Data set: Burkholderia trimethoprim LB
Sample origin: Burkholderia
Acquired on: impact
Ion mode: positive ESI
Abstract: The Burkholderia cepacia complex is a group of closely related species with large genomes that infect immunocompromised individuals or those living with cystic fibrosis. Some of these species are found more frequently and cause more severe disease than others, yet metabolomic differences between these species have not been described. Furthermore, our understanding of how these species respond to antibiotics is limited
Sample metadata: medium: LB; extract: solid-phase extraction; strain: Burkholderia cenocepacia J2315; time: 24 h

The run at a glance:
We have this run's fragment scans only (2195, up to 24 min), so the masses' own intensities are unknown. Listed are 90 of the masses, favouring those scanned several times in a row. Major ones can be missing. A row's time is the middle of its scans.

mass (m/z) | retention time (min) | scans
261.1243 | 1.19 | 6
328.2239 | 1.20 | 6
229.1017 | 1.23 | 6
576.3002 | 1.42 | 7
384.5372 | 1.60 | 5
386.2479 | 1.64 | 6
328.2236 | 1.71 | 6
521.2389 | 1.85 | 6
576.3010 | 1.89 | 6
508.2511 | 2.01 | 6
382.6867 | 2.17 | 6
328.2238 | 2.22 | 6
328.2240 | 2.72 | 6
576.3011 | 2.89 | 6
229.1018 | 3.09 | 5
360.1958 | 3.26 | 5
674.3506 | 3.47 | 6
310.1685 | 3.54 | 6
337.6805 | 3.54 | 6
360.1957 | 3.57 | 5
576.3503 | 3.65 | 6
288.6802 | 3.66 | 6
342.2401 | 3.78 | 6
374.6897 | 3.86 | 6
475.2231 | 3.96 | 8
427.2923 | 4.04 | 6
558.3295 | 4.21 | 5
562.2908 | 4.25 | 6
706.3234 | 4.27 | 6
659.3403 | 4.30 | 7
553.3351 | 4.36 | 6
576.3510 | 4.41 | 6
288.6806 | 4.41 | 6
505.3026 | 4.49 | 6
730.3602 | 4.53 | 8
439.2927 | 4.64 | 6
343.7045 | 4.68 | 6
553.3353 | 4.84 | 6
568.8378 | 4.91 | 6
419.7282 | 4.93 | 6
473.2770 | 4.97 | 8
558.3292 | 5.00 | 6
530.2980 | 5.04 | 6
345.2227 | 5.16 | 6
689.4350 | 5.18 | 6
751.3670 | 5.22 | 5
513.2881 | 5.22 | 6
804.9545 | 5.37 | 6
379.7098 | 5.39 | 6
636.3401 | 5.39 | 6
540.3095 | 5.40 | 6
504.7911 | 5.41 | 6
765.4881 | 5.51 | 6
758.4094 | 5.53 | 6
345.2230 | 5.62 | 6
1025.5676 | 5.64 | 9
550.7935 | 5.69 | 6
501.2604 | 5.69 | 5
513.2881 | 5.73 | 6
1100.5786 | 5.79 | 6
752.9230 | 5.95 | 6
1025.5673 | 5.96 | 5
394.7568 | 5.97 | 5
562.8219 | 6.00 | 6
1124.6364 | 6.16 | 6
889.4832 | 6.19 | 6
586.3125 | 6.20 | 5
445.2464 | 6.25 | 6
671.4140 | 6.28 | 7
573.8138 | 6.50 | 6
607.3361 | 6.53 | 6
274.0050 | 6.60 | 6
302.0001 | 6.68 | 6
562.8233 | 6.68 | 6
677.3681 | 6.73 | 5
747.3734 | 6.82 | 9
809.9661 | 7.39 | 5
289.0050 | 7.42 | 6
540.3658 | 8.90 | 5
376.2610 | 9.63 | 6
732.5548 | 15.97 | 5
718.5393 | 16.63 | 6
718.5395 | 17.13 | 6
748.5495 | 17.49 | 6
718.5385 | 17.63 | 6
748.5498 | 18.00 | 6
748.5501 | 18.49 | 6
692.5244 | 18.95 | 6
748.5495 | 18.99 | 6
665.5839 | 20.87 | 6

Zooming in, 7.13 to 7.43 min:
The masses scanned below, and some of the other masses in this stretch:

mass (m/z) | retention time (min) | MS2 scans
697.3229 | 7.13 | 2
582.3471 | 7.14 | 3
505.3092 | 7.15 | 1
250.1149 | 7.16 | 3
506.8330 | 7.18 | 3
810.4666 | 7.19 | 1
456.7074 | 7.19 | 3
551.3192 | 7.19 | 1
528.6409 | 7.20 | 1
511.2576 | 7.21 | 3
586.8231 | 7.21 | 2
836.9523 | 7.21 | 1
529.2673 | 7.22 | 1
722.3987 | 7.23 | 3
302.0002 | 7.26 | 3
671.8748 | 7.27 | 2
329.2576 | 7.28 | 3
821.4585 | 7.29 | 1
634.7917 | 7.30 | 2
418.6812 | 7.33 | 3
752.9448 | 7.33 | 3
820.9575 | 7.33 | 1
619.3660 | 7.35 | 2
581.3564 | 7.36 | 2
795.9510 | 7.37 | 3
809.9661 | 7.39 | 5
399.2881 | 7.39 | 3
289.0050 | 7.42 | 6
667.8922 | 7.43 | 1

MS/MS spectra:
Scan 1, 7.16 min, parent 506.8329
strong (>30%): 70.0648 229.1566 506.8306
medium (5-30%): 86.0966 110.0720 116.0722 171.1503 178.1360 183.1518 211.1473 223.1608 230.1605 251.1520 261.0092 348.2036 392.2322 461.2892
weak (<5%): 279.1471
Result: Small ions: 116.0722 C5H10NO2+, 86.0966 C5H12N+, 70.0648 C4H8N+. Often a marker: 86.0966 (leucine or isoleucine immonium), 70.0648 (proline immonium); isomers are possible. No formula scored well. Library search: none.

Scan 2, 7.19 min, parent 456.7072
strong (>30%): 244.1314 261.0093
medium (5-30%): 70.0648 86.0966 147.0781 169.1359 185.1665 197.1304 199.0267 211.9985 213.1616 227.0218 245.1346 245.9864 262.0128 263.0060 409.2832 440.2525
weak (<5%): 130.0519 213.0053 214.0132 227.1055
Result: Small ions: 86.0966 C5H12N+, 70.0648 C4H8N+. Often a marker: 70.0648 (proline immonium); isomers are possible. No formula scored well. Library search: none.

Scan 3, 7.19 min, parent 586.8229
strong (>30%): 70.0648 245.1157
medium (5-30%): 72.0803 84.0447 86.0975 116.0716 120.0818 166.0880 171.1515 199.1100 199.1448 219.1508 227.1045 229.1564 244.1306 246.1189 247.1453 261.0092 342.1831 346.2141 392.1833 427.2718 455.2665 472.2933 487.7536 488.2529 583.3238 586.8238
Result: Small ions: 120.0818 C8H10N+, 116.0716 C5H10NO2+, 86.0975 C5H12N+, 84.0447 C4H6NO+, 72.0803 C4H10N+, 70.0648 C4H8N+. Often a marker: 120.0818 (phenylalanine immonium), 70.0648 (proline immonium); isomers are possible. No formula scored well. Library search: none.

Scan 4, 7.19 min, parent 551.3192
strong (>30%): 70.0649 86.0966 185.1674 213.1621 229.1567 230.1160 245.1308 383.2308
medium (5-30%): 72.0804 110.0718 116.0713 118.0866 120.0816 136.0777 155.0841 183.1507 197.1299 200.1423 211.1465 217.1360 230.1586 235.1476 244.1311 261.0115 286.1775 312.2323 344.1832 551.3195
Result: Small ions: 120.0816 C8H10N+, 118.0866 C5H12NO2+, 116.0713 C5H10NO2+, 86.0966 C5H12N+, 72.0804 C4H10N+, 70.0649 C4H8N+. Often a marker: 86.0966 (leucine or isoleucine immonium), 70.0649 (proline immonium); isomers are possible. No formula scored well. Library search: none.

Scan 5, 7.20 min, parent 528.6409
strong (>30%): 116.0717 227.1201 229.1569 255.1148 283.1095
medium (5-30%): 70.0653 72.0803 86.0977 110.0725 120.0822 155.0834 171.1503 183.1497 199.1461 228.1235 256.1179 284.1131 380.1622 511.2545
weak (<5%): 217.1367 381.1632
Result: Small ions: 120.0822 C8H10N+, 116.0717 C5H10NO2+, 86.0977 C5H12N+, 72.0803 C4H10N+, 70.0653 C4H8N+. Often a marker: 70.0653 (proline immonium); isomers are possible. No formula scored well. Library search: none.

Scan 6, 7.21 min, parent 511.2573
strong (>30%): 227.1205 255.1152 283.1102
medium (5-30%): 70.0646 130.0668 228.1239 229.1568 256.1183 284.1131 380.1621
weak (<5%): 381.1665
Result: C27H35N4O6+; most likely C27H34N4O6 as [M+H]+. No structure assigned. Estimated probability 0.97.
Peak formulas, by exact mass: 70.0646: C4H8N+ | 130.0668: C9H8N+ | 227.1205: C14H15N2O+ | 255.1152: C15H15N2O2+ | 283.1102: C16H15N2O3+ | 380.1621: C21H22N3O4+

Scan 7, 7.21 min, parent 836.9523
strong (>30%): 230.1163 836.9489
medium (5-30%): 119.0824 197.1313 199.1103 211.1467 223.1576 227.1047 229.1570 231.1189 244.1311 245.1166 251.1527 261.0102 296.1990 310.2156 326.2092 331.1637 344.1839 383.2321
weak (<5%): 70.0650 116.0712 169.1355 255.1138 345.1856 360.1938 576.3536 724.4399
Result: Small ions: 169.1355 C9H17N2O+, 116.0712 C5H10NO2+, 70.0650 C4H8N+. No formula scored well. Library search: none.

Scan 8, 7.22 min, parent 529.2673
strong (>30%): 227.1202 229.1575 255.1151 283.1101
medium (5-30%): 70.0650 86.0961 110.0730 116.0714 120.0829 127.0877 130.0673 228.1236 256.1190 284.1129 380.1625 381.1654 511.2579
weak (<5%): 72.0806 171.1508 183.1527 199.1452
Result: Tentative composition C27H37N4O7+. This ion alone may not settle the call. Estimated probability 0.81.
Peak formulas, by exact mass: 70.0650: C4H8N+ | 72.0806: C4H10N+ | 86.0961: C5H12N+ | 116.0714: C5H10NO2+ | 127.0877: C6H11N2O+ | 171.1508: C9H19N2O+ | 199.1452: C10H19N2O2+ | 227.1202: C14H15N2O+ | 255.1151: C15H15N2O2+ | 283.1101: C16H15N2O3+ | 380.1625: C21H22N3O4+ | 511.2579: C27H35N4O6+ (loss of H2O)

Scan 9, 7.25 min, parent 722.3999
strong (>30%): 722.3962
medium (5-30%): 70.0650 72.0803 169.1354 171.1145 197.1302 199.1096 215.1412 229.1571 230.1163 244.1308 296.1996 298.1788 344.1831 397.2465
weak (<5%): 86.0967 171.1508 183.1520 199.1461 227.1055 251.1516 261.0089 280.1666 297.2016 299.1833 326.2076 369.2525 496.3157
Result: Small ions: 171.1508 C9H19N2O+, 169.1354 C9H17N2O+, 86.0967 C5H12N+, 72.0803 C4H10N+, 70.0650 C4H8N+. Often a marker: 86.0967 (leucine or isoleucine immonium), 70.0650 (proline immonium); isomers are possible. No formula scored well. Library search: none.

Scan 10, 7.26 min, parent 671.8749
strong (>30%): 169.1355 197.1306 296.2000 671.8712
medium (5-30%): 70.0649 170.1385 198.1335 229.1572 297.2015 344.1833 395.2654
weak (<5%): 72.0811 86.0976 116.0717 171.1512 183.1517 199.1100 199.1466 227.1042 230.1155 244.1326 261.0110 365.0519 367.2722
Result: Small ions: 171.1512 C9H19N2O+, 169.1355 C9H17N2O+, 116.0717 C5H10NO2+, 86.0976 C5H12N+, 72.0811 C4H10N+, 70.0649 C4H8N+. Often a marker: 70.0649 (proline immonium); isomers are possible. No formula scored well. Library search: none.

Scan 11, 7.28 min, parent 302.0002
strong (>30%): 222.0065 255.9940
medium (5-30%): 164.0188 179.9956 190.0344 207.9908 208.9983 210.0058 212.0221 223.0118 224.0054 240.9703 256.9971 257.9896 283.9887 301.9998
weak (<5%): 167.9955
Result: C11H12NO3S3+; most likely C11H11NO3S3 as [M+H]+. No structure assigned. Estimated probability 0.98.
Peak formulas, by exact mass: 167.9955: C7H6NS2+ | 179.9956: C8H6NS2+ | 190.0344: C10H8NOS+ | 207.9908: C9H6NOS2+ (loss of C2H6O2S) | 208.9983: C9H7NOS2+• | 210.0058: C9H8NOS2+ (loss of C2H4O2S) | 212.0221: C9H10NOS2+ (loss of C2H2O2S) | 222.0065: C10H8NOS2+ (loss of CH4O2S) | 255.9940: C10H10NOS3+ (loss of CH2O2) | 283.9887: C11H10NO2S3+ (loss of H2O) | 301.9998: C11H12NO3S3+ (precursor)

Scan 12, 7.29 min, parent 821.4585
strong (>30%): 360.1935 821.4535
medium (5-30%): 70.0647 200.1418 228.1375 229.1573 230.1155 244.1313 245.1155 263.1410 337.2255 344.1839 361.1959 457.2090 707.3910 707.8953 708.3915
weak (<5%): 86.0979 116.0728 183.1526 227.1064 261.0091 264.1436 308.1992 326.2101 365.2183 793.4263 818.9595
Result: Small ions: 86.0979 C5H12N+, 70.0647 C4H8N+. Often a marker: 70.0647 (proline immonium); isomers are possible. No formula scored well. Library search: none.

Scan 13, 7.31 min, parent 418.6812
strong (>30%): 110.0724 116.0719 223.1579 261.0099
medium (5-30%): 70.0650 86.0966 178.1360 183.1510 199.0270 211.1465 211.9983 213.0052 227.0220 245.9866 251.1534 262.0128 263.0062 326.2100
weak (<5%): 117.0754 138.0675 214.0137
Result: Small ions: 116.0719 C5H10NO2+, 86.0966 C5H12N+, 70.0650 C4H8N+. Often a marker: 70.0650 (proline immonium); isomers are possible. No formula scored well. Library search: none.

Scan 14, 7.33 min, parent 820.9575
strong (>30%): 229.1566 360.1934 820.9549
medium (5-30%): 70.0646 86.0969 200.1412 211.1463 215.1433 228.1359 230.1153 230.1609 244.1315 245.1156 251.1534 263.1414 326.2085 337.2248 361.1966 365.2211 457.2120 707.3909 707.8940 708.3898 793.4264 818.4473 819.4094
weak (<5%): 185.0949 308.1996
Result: Small ions: 86.0969 C5H12N+, 70.0646 C4H8N+. Often a marker: 70.0646 (proline immonium); isomers are possible. No formula scored well. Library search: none.

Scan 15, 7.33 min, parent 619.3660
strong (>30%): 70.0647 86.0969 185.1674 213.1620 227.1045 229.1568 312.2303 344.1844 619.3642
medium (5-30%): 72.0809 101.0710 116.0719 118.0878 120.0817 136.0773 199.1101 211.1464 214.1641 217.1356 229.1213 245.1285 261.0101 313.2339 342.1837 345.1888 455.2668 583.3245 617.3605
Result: Small ions: 136.0773 C8H10NO+, 120.0817 C8H10N+, 118.0878 C5H12NO2+, 116.0719 C5H10NO2+, 101.0710 C4H9N2O+, 86.0969 C5H12N+, 72.0809 C4H10N+, 70.0647 C4H8N+. Often a marker: 120.0817 (phenylalanine immonium), 86.0969 (leucine or isoleucine immonium), 70.0647 (proline immonium); isomers are possible. No formula scored well. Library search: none.

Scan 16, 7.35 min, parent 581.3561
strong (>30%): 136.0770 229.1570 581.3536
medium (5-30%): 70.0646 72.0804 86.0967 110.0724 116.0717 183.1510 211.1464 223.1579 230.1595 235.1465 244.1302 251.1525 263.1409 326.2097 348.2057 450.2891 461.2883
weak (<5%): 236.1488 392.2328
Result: Small ions: 136.0770 C8H10NO+, 116.0717 C5H10NO2+, 86.0967 C5H12N+, 72.0804 C4H10N+, 70.0646 C4H8N+. Often a marker: 136.0770 (tyrosine immonium), 70.0646 (proline immonium); isomers are possible. No formula scored well. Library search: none.

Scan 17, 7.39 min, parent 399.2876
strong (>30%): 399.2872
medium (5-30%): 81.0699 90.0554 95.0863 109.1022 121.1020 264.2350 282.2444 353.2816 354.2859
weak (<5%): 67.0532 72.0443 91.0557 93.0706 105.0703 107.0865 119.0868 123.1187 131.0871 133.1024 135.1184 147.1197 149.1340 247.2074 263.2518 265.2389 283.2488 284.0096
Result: C21H39N2O5+; most likely C21H38N2O5 as [M+H]+. No structure assigned. Estimated probability 0.75. Class: Carboxylic acids and derivatives.
Peak formulas, by exact mass: 72.0443: C3H6NO+ | 81.0699: C6H9+ | 90.0554: C3H8NO2+ | 91.0557: C7H7+ | 93.0706: C7H9+ | 95.0863: C7H11+ | 105.0703: C8H9+ | 107.0865: C8H11+ | 109.1022: C8H13+ | 119.0868: C9H11+ | 121.1020: C9H13+ | 131.0871: C10H11+ | 133.1024: C10H13+ | 135.1184: C10H15+ | 149.1340: C11H17+ | 247.2074: C17H27O+ | 264.2350: C17H30NO+ | 282.2444: C17H32NO2+ | 353.2816: C20H37N2O3+ (loss of CH2O2) | 399.2872: C21H39N2O5+ (precursor)

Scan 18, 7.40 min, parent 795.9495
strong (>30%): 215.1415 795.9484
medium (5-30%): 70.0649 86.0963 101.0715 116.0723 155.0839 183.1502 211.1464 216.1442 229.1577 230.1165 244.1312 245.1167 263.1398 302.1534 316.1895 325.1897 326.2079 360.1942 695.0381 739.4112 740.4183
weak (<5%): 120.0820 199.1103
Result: Small ions: 116.0723 C5H10NO2+, 101.0715 C4H9N2O+, 86.0963 C5H12N+, 70.0649 C4H8N+. Often a marker: 70.0649 (proline immonium); isomers are possible. No formula scored well. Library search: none.

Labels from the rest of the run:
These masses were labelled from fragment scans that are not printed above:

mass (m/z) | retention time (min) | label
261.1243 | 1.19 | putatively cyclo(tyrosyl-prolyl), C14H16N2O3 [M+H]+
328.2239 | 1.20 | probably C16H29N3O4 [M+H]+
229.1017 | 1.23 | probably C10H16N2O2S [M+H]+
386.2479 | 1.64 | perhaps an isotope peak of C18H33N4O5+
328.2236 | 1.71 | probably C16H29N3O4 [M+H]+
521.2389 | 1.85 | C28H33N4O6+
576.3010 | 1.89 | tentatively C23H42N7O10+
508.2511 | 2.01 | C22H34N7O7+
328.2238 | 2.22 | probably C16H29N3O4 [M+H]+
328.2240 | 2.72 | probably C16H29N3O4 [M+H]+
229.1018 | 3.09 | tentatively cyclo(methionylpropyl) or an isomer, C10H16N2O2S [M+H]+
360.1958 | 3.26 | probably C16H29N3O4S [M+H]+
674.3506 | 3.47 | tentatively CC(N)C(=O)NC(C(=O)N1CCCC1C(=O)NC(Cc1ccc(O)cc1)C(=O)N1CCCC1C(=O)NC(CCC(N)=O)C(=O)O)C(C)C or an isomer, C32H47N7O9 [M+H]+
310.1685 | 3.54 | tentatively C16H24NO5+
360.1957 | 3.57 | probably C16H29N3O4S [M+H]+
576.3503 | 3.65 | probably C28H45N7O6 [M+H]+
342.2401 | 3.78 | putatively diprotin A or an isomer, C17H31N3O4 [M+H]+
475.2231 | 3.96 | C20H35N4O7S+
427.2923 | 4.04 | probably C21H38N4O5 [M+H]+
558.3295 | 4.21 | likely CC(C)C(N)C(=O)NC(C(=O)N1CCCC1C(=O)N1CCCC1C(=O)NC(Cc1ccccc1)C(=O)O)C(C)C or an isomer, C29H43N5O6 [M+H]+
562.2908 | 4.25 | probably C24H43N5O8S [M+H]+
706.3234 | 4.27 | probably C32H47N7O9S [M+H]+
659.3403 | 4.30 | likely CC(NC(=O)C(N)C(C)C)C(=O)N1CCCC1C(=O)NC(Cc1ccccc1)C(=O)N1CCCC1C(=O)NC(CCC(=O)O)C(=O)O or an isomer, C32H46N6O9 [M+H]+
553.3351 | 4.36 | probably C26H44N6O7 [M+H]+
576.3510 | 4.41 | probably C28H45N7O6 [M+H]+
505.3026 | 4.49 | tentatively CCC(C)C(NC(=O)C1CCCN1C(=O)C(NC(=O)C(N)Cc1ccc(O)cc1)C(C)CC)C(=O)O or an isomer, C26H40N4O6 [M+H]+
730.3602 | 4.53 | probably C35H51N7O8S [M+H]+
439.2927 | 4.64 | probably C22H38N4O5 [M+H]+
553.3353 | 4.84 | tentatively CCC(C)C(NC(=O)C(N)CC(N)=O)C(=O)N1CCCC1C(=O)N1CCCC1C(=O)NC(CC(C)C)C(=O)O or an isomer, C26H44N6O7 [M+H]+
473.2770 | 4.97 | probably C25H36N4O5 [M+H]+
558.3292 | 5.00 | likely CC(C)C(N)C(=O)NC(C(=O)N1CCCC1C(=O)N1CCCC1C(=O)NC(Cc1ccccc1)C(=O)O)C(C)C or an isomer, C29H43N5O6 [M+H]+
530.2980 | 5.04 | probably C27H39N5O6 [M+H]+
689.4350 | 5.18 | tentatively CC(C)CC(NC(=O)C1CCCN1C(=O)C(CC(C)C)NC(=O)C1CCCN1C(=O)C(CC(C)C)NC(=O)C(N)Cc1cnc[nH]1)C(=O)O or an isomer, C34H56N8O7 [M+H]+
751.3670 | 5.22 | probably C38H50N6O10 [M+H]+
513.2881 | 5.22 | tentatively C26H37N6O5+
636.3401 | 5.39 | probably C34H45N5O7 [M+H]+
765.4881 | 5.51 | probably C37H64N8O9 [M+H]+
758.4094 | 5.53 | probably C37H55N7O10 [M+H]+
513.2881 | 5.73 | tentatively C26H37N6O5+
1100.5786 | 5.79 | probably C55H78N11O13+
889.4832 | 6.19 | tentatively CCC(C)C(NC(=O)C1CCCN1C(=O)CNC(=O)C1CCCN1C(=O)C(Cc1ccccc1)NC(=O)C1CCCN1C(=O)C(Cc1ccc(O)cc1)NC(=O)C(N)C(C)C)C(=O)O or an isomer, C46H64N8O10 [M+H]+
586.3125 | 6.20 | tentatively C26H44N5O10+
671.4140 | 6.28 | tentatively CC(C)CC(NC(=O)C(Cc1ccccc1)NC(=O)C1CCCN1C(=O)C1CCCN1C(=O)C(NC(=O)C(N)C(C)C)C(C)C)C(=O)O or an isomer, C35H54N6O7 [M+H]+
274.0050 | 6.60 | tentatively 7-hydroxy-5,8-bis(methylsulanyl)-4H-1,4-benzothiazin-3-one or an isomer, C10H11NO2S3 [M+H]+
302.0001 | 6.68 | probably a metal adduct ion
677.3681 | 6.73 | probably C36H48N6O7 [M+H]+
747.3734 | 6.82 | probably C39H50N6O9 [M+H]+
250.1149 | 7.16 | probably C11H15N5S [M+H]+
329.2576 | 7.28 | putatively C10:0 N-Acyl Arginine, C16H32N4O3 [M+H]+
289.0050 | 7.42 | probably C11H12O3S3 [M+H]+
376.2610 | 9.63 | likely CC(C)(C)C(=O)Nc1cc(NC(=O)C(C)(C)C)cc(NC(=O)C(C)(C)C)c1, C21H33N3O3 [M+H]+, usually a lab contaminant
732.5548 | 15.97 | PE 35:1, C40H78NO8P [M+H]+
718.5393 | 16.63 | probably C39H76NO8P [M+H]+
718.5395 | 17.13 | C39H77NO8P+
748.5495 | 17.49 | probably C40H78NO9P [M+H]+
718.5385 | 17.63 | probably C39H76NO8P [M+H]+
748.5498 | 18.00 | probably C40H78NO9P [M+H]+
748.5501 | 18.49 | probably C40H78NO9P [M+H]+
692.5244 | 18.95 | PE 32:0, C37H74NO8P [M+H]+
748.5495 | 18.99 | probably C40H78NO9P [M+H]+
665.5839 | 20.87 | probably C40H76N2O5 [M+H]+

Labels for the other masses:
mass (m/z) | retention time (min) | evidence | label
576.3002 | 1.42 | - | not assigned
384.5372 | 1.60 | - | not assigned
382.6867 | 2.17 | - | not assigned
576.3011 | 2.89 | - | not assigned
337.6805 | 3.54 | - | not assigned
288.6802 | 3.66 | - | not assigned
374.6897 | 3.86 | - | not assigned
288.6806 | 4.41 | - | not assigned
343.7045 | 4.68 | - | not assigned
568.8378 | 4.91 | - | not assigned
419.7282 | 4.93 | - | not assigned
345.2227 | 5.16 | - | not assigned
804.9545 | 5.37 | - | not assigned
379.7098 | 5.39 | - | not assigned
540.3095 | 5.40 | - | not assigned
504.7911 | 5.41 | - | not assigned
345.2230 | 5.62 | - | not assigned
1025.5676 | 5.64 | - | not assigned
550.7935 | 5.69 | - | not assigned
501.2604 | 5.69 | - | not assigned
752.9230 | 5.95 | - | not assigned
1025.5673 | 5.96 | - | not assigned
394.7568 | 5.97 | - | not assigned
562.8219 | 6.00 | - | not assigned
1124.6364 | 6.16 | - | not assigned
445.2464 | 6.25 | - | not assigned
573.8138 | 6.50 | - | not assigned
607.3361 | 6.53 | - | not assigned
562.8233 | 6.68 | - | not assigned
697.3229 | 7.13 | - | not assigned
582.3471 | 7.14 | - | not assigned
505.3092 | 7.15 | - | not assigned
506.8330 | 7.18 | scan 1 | not assigned
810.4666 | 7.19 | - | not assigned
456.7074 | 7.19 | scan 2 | not assigned
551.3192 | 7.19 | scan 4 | not assigned
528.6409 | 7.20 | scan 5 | not assigned
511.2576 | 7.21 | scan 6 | probably C27H34N4O6 [M+H]+
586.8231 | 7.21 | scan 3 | not assigned
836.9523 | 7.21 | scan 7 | not assigned
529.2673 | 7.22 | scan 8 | tentatively C27H37N4O7+
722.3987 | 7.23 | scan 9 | not assigned
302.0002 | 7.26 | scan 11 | probably C11H11NO3S3 [M+H]+
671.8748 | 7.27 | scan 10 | not assigned
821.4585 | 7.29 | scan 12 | not assigned
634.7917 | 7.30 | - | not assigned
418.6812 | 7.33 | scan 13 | not assigned
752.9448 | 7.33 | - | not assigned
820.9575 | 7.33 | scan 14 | not assigned
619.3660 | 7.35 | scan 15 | not assigned
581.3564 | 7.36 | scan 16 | not assigned
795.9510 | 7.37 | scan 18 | not assigned
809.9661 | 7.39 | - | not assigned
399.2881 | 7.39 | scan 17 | probably C21H38N2O5 [M+H]+
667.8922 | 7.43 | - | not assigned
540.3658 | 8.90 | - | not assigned